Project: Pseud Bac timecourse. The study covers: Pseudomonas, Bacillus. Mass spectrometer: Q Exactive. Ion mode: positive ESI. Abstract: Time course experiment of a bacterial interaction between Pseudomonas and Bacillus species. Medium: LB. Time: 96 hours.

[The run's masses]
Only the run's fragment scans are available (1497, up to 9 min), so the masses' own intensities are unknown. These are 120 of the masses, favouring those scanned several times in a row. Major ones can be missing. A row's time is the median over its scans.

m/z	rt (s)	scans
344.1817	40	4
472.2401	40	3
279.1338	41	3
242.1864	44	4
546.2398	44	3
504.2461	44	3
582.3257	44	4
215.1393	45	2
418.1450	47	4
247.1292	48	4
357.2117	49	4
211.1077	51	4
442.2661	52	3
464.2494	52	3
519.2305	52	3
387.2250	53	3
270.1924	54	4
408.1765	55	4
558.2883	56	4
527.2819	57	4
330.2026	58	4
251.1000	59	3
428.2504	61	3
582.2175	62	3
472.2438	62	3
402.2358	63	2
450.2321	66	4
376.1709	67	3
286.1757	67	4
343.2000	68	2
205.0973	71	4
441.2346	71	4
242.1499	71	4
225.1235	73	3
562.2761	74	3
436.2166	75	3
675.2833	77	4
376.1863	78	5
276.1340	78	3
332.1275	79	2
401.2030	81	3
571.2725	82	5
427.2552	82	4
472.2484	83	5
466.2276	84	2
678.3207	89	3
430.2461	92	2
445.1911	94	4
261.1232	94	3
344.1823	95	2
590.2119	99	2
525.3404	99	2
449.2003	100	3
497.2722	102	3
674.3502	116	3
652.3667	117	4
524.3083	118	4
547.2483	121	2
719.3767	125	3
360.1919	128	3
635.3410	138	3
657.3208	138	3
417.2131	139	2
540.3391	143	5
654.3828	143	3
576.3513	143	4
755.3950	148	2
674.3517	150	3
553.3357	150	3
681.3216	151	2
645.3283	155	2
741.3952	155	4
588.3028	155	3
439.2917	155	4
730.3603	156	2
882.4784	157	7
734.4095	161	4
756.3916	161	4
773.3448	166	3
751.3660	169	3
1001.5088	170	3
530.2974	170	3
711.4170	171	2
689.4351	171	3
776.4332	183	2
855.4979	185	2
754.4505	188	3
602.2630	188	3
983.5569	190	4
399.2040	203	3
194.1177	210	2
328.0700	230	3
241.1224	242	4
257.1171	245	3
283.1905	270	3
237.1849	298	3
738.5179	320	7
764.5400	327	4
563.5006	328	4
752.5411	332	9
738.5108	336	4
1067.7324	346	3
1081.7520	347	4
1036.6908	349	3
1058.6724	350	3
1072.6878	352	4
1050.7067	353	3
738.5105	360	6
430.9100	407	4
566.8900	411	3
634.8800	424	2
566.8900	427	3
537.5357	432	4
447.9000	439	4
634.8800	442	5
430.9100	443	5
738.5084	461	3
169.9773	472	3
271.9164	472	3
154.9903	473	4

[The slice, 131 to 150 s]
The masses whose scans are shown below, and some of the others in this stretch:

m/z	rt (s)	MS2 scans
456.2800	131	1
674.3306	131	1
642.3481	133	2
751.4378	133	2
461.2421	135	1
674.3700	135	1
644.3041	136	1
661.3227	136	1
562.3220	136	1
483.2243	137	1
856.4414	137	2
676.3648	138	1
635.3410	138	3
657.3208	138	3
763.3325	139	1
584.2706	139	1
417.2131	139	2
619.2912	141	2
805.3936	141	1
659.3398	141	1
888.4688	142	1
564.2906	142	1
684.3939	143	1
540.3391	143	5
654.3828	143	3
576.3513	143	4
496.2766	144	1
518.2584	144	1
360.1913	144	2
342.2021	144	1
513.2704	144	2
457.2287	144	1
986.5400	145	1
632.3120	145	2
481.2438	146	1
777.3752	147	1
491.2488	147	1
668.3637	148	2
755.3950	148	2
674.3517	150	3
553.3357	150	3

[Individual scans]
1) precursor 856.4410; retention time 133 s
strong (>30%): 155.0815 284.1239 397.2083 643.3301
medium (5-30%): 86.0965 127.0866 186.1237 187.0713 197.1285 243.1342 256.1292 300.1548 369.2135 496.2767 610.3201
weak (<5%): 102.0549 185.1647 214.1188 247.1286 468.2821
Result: C37H62N9O14+; most likely C37H61N9O14 as [M+H]+. No structure assigned. Class: Carboxylic acids and derivatives.
Peak formulas, by exact mass:
  86.0965 C5H12N+
  102.0549 C4H8NO2+
  127.0866 C6H11N2O+
  155.0815 C7H11N2O2+
  185.1647 C10H21N2O+
  186.1237 C8H16N3O2+
  187.0713 C7H11N2O4+
  197.1285 C10H17N2O2+
  214.1188 C9H16N3O3+
  243.1342 C11H19N2O4+
  247.1286 C10H19N2O5+
  256.1292 C11H18N3O4+
  284.1239 C12H18N3O5+
  300.1548 C13H22N3O5+

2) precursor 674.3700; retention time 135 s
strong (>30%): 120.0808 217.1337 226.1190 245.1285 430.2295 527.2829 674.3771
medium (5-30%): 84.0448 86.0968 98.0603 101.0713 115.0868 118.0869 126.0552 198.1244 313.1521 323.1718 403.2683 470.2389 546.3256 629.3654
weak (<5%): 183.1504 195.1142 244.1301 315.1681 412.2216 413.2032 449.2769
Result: By mass alone: 126.0552 C6H8NO2+, 120.0808 C8H10N+, 118.0869 C5H12NO2+, 115.0868 C5H11N2O+, 101.0713 C4H9N2O+, 98.0603 C5H8NO+, 86.0968 C5H12N+, 84.0448 C4H6NO+. Often a marker: 120.0808 (phenylalanine immonium); isomers are possible.

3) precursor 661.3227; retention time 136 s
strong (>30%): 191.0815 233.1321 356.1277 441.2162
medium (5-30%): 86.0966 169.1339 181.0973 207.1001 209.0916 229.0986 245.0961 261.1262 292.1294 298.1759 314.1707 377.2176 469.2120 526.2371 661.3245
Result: By mass alone: 169.1339 C9H17N2O+, 86.0966 C5H12N+. Often a marker: 86.0966 (leucine or isoleucine immonium); isomers are possible.

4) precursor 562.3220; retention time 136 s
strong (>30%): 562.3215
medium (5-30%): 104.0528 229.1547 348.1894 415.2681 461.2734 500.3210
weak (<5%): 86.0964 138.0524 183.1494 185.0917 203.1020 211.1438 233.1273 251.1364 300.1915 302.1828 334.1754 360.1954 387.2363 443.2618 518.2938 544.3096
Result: [M+Na]+ of C26H45N5O7; a weak lead is CCC(C)C(N)C(=O)N1CCCC1C(=O)N1CCCC1C(=O)NC(CC(C)C)C(=O)NC(C(=O)O)C(C)O or something close to it. Class: Polypeptides.
Peak formulas, by exact mass:
  86.0964 C5H12N+
  138.0524 C5H9NNaO2+
  183.1494 C10H19N2O+
  185.0917 C8H13N2O3+
  203.1020 C8H15N2O4+
  211.1438 C11H19N2O2+
  229.1547 C11H21N2O3+
  251.1364 C11H20N2NaO3+
  300.1915 C14H26N3O4+
  360.1954 C24H26NO2+
  443.2618 C22H36N4NaO4+
  461.2734 C22H38N4NaO5+
  500.3210 C25H43N5NaO4+ loss of CH2O3
  518.2938 C24H41N5NaO6+ loss of C2H4O
  544.3096 C26H43N5NaO6+ loss of H2O
  562.3215 C26H45N5NaO7+ precursor
Possible structures for C26H45N5O7 [M+Na]+ (probability):
  CCC(C)C(N)C(=O)N1CCCC1C(=O)N1CCCC1C(=O)NC(CC(C)C)C(=O)NC(C(=O)O)C(C)O 26%
  CCC(C)C(N)C(=O)N1CCCC1C(=O)N1CCCC1C(=O)NC(C(=O)NC(C(=O)O)C(C)O)C(C)CC (in silico) 5%
  CC(C)CC(N)C(=O)N1CCCC1C(=O)N1CCCC1C(=O)NC(CC(C)C)C(=O)NC(C(=O)O)C(C)O (in silico) 3%
  CCC(C)C(NC(=O)C1CCCN1C(=O)C1CCCN1C(=O)C(N)CC(C)C)C(=O)NC(C(=O)O)C(C)O (in silico) 3%
  not listed 63%

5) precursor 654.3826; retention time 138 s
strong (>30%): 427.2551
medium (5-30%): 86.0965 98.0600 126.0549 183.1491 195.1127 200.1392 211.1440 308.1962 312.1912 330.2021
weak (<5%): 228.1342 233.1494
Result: [M+H]+ of C30H51N7O9; a weak lead is CCC(C)C(NC(=O)C(N)CC(N)=O)C(=O)N1CCCC1C(=O)N1CCCC1C(=O)NC(CC(C)C)C(=O)NC(C(=O)O)C(C)O or something close to it. Class: Polypeptides.
Peak formulas, by exact mass:
  86.0965 C5H12N+
  98.0600 C5H8NO+
  126.0549 C6H8NO2+
  183.1491 C10H19N2O+
  195.1127 C10H15N2O2+
  200.1392 C9H18N3O2+
  211.1440 C11H19N2O2+
  228.1342 C10H18N3O3+
  233.1494 C10H21N2O4+
  308.1962 C16H26N3O3+
  312.1912 C15H26N3O4+
  330.2021 C15H28N3O5+
  427.2551 C20H35N4O6+

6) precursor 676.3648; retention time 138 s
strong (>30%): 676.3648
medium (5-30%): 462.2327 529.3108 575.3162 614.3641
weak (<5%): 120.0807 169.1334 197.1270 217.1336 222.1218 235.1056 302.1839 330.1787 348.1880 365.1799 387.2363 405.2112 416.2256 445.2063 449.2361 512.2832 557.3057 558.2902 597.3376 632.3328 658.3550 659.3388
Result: [M+Na]+ of C30H51N7O9; a weak lead is CCC(C)C(NC(=O)C(N)CC(N)=O)C(=O)N1CCCC1C(=O)N1CCCC1C(=O)NC(CC(C)C)C(=O)NC(C(=O)O)C(C)O or something close to it. Class: Polypeptides.
Peak formulas, by exact mass:
  120.0807 C8H10N+
  169.1334 C9H17N2O+
  217.1336 C13H17N2O+
  222.1218 C9H17N3NaO2+
  235.1056 C10H16N2NaO3+
  302.1839 C15H25N3NaO2+
  557.3057 C26H42N6NaO6+
  575.3162 C26H44N6NaO7+
  597.3376 C29H46N6NaO6+ loss of CH5NO3
  614.3641 C29H49N7NaO6+ loss of CH2O3
  658.3550 C30H49N7NaO8+ loss of H2O
  659.3388 C30H48N6NaO9+ loss of NH3
  676.3648 C30H51N7NaO9+ precursor

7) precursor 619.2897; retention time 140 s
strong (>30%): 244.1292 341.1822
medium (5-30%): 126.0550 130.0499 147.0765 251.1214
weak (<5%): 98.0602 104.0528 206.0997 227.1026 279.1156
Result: C29H43N6O7S+; most likely C29H42N6O7S as [M+H]+. No structure assigned. Class: Polypeptides.
Peak formulas, by exact mass:
  98.0602 C5H8NO+
  104.0528 C4H10NS+
  126.0550 C6H8NO2+
  130.0499 C5H8NO3+
  147.0765 C5H11N2O3+
  206.0997 C12H16NS+
  227.1026 C10H15N2O4+
  244.1292 C10H18N3O4+
  251.1214 C13H19N2OS+
  279.1156 C14H19N2O2S+
  341.1822 C15H25N4O5+
Possible structures for C29H42N6O7S [M+H]+ (probability):
  CSCCC(N)C(=O)NC(Cc1ccccc1)C(=O)N1CCCC1C(=O)N1CCCC1C(=O)NC(CCC(N)=O)C(=O)O (in silico) 22%
  not listed 78%

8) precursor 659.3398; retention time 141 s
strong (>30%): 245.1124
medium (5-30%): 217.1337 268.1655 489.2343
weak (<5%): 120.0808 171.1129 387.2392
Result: Likely CC(NC(=O)C(N)C(C)C)C(=O)N1CCCC1C(=O)NC(Cc1ccccc1)C(=O)N1CCCC1C(=O)NC(CCC(=O)O)C(=O)O or a close isomer (C32H46N6O9, [M+H]+). Class: Carboxylic acids and derivatives.
Peak formulas, by exact mass:
  120.0808 C8H10N+
  171.1129 C8H15N2O2+
  217.1337 C13H17N2O+
  268.1655 C13H22N3O3+
  489.2343 C24H33N4O7+

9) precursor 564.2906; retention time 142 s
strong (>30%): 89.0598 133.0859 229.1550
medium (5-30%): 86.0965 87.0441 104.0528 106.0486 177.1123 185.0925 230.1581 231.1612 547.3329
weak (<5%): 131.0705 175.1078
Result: By mass alone: 133.0859 C6H13O3+, 89.0598 C4H9O2+, 87.0441 C4H7O2+, 86.0965 C5H12N+. Often a marker: 133.0859 (polyethylene glycol unit), 89.0598 (polyethylene glycol unit); isomers are possible.

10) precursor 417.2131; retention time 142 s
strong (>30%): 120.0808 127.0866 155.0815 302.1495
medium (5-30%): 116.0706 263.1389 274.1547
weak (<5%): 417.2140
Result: C21H29N4O5+; most likely C21H28N4O5 as [M+H]+. No structure assigned. Class: Polypeptides.
Peak formulas, by exact mass:
  116.0706 C5H10NO2+
  120.0808 C8H10N+
  127.0866 C6H11N2O+
  155.0815 C7H11N2O2+
  263.1389 C14H19N2O3+
  274.1547 C15H20N3O2+
  302.1495 C16H20N3O3+
  417.2140 C21H29N4O5+ precursor
Possible structures for C21H28N4O5 [M+H]+ (probability):
  NCC(=O)N1CCCC1C(=O)NC(Cc1ccccc1)C(=O)N1CCCC1C(=O)O (in silico) 21%
  not listed 79%

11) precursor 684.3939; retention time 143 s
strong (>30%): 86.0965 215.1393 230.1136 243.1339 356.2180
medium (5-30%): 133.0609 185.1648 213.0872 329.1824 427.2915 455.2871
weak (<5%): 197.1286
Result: C31H54N7O10+; most likely C31H53N7O10 as [M+H]+. No structure assigned. Class: Carboxylic acids and derivatives.
Peak formulas, by exact mass:
  86.0965 C5H12N+
  133.0609 C4H9N2O3+
  185.1648 C10H21N2O+
  197.1286 C10H17N2O2+
  213.0872 C9H13N2O4+
  215.1393 C10H19N2O3+
  230.1136 C9H16N3O4+
  243.1339 C11H19N2O4+
  329.1824 C14H25N4O5+

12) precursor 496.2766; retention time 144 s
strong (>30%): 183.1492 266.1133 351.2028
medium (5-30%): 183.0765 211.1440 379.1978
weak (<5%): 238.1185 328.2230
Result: C23H38N5O7+; most likely C23H37N5O7 as [M+H]+. No structure assigned. Class: Polypeptides.
Peak formulas, by exact mass:
  183.0765 C8H11N2O3+
  183.1492 C10H19N2O+
  211.1440 C11H19N2O2+
  238.1185 C11H16N3O3+
  266.1133 C12H16N3O4+
  328.2230 C16H30N3O4+
  351.2028 C17H27N4O4+
  379.1978 C18H27N4O5+
Possible structures for C23H37N5O7 [M+H]+ (probability):
  CCC(C)C(NC(=O)C1CCCN1C(=O)CNC(=O)C1CCC(=O)N1)C(=O)NC(C(=O)O)C(C)C (in silico) 15%
  CC(C)CC(NC(=O)C1CCCN1C(=O)CNC(=O)C1CCC(=O)N1)C(=O)NC(C(=O)O)C(C)C (in silico) 4%
  not listed 81%

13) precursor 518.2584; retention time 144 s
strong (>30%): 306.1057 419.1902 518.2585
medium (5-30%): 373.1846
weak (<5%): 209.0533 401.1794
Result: Comes out with scan 12, and together they fit one molecule, C23H37N5O7, as [M+H]+ there and [M+Na]+ here. The ion is then C23H37N5NaO7+.
Peak formulas, by exact mass:
  209.0533 C7H10N2NaO4+
  373.1846 C17H26N4NaO4+
  401.1794 C18H26N4NaO5+
  419.1902 C18H28N4NaO6+ loss of C5H9NO
  518.2585 C23H37N5NaO7+ precursor
Possible structures for C23H37N5O7 [M+Na]+ (probability):
  CCC(C)C(NC(=O)C1CCCN1C(=O)CNC(=O)C1CCC(=O)N1)C(=O)NC(C(=O)O)C(C)C (in silico) 15%
  CC(C)CC(NC(=O)C1CCCN1C(=O)CNC(=O)C1CCC(=O)N1)C(=O)NC(C(=O)O)C(C)C (in silico) 7%
  not listed 78%

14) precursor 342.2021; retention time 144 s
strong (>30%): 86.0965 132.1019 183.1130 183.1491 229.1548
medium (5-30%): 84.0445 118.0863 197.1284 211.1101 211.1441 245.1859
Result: C16H28N3O5+; most likely C16H27N3O5 as [M+H]+. No structure assigned.
Peak formulas, by exact mass:
  84.0445 C4H6NO+
  86.0965 C5H12N+
  118.0863 C5H12NO2+
  132.1019 C6H14NO2+
  183.1130 C9H15N2O2+
  183.1491 C10H19N2O+
  197.1284 C10H17N2O2+
  211.1441 C11H19N2O2+
  229.1548 C11H21N2O3+
  245.1859 C12H25N2O3+ loss of C4H3NO2

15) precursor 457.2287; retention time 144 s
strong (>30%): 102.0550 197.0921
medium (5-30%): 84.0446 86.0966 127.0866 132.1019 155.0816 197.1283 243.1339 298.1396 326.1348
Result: C20H33N4O8+; most likely C20H32N4O8 as [M+H]+. No structure assigned.
Peak formulas, by exact mass:
  84.0446 C4H6NO+
  86.0966 C5H12N+
  102.0550 C4H8NO2+
  127.0866 C6H11N2O+
  132.1019 C6H14NO2+
  155.0816 C7H11N2O2+
  197.0921 C9H13N2O3+
  197.1283 C10H17N2O2+
  243.1339 C11H19N2O4+
  298.1396 C13H20N3O5+
  326.1348 C14H20N3O6+

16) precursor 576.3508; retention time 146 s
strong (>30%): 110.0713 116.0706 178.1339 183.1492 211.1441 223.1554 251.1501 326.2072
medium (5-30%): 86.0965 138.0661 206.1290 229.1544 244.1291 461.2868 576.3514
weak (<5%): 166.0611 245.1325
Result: C28H46N7O6+; most likely C28H45N7O6 as [M+H]+. No structure assigned. Class: Polypeptides.
Peak formulas, by exact mass:
  86.0965 C5H12N+
  110.0713 C5H8N3+
  116.0706 C5H10NO2+
  138.0661 C6H8N3O+
  166.0611 C7H8N3O2+
  178.1339 C10H16N3+
  183.1492 C10H19N2O+
  206.1290 C11H16N3O+
  211.1441 C11H19N2O2+
  223.1554 C11H19N4O+
  229.1544 C11H21N2O3+
  244.1291 C10H18N3O4+
  245.1325 C19H17+
  326.2072 C16H28N3O4+
  461.2868 C23H37N6O4+
  576.3514 C28H46N7O6+ precursor

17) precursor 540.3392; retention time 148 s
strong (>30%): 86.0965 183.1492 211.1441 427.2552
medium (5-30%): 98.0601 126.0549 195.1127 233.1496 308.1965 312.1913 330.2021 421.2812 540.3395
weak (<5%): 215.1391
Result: C26H46N5O7+; most likely C26H45N5O7 as [M+H]+. No structure assigned. Class: Polypeptides.
Peak formulas, by exact mass:
  86.0965 C5H12N+
  98.0601 C5H8NO+
  126.0549 C6H8NO2+
  183.1492 C10H19N2O+
  195.1127 C10H15N2O2+
  211.1441 C11H19N2O2+
  215.1391 C10H19N2O3+
  233.1496 C10H21N2O4+
  308.1965 C16H26N3O3+
  312.1913 C15H26N3O4+
  330.2021 C15H28N3O5+
  421.2812 C22H37N4O4+
  427.2552 C20H35N4O6+
  540.3395 C26H46N5O7+ precursor
Possible structures for C26H45N5O7 [M+H]+ (probability):
  CCC(C)C(N)C(=O)N1CCCC1C(=O)N1CCCC1C(=O)NC(CC(C)C)C(=O)NC(C(=O)O)C(C)O 46%
  CCC(C)C(N)C(=O)N1CCCC1C(=O)N1CCCC1C(=O)NC(C(=O)NC(C(=O)O)C(C)O)C(C)CC (in silico) 4%
  CC(C)CC(N)C(=O)N1CCCC1C(=O)N1CCCC1C(=O)NC(CC(C)C)C(=O)NC(C(=O)O)C(C)O (in silico) 3%
  not listed 47%

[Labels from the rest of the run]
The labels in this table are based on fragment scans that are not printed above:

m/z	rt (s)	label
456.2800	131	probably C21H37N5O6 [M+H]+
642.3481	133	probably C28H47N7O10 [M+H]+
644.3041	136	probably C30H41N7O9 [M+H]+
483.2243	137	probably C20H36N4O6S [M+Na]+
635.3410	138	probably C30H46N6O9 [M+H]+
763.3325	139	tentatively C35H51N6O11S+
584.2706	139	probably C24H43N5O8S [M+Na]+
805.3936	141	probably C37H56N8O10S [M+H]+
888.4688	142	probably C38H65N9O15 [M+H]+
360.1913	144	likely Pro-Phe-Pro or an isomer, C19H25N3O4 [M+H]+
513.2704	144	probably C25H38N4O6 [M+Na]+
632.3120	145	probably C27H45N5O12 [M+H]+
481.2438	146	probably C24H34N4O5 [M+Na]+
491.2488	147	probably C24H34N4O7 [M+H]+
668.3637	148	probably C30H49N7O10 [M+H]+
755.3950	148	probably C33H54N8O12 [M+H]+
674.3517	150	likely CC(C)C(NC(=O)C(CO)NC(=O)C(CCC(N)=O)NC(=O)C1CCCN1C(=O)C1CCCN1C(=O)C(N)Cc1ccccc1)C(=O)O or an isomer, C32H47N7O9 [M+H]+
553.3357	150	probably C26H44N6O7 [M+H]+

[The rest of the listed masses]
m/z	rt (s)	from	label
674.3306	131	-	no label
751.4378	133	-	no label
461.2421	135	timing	probably [M+H]+ of the molecule that gives 483.2243 (C20H36N4O6S)
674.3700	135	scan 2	no label
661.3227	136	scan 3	no label
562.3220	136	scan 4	tentatively CCC(C)C(N)C(=O)N1CCCC1C(=O)N1CCCC1C(=O)NC(CC(C)C)C(=O)NC(C(=O)O)C(C)O or an isomer, C26H45N5O7 [M+Na]+
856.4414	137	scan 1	probably C37H61N9O14 [M+H]+
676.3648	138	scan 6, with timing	tentatively CCC(C)C(NC(=O)C(N)CC(N)=O)C(=O)N1CCCC1C(=O)N1CCCC1C(=O)NC(CC(C)C)C(=O)NC(C(=O)O)C(C)O or an isomer, C30H51N7O9 [M+Na]+, though it may just be [M+NH4]+ of the molecule that gives 659.3398 (C32H46N6O9)
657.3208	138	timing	probably [M+Na]+ of the molecule that gives 635.3410 (C30H46N6O9)
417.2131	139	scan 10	probably C21H28N4O5 [M+H]+
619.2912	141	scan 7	probably C29H42N6O7S [M+H]+
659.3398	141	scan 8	likely CC(NC(=O)C(N)C(C)C)C(=O)N1CCCC1C(=O)NC(Cc1ccccc1)C(=O)N1CCCC1C(=O)NC(CCC(=O)O)C(=O)O or an isomer, C32H46N6O9 [M+H]+
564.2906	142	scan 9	no label
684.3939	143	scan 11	probably C31H53N7O10 [M+H]+
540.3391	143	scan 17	probably C26H45N5O7 [M+H]+
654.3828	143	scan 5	tentatively CCC(C)C(NC(=O)C(N)CC(N)=O)C(=O)N1CCCC1C(=O)N1CCCC1C(=O)NC(CC(C)C)C(=O)NC(C(=O)O)C(C)O or an isomer, C30H51N7O9 [M+H]+
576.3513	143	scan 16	probably C28H45N7O6 [M+H]+
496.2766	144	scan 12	probably C23H37N5O7 [M+H]+
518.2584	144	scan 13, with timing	probably [M+Na]+ of the molecule that gives 496.2766 (C23H37N5O7)
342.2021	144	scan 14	probably C16H27N3O5 [M+H]+
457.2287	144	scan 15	probably C20H32N4O8 [M+H]+
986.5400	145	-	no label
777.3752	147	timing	probably [M+Na]+ of the molecule that gives 755.3950 (C33H54N8O12)

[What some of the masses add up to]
- At 137 s, 2 masses probably come from one molecule, C20H36N4O6S: 483.2243 [M+Na]+ and 461.2421 [M+H]+.
- At 138 s, 2 masses probably come from one molecule, C30H46N6O9: 635.3410 [M+H]+ and 657.3208 [M+Na]+.
- At 144 s, 2 masses probably come from one molecule, C23H37N5O7: 496.2766 [M+H]+ and 518.2584 [M+Na]+.
- At 148 s, 2 masses probably come from one molecule, C33H54N8O12: 755.3950 [M+H]+ and 777.3752 [M+Na]+.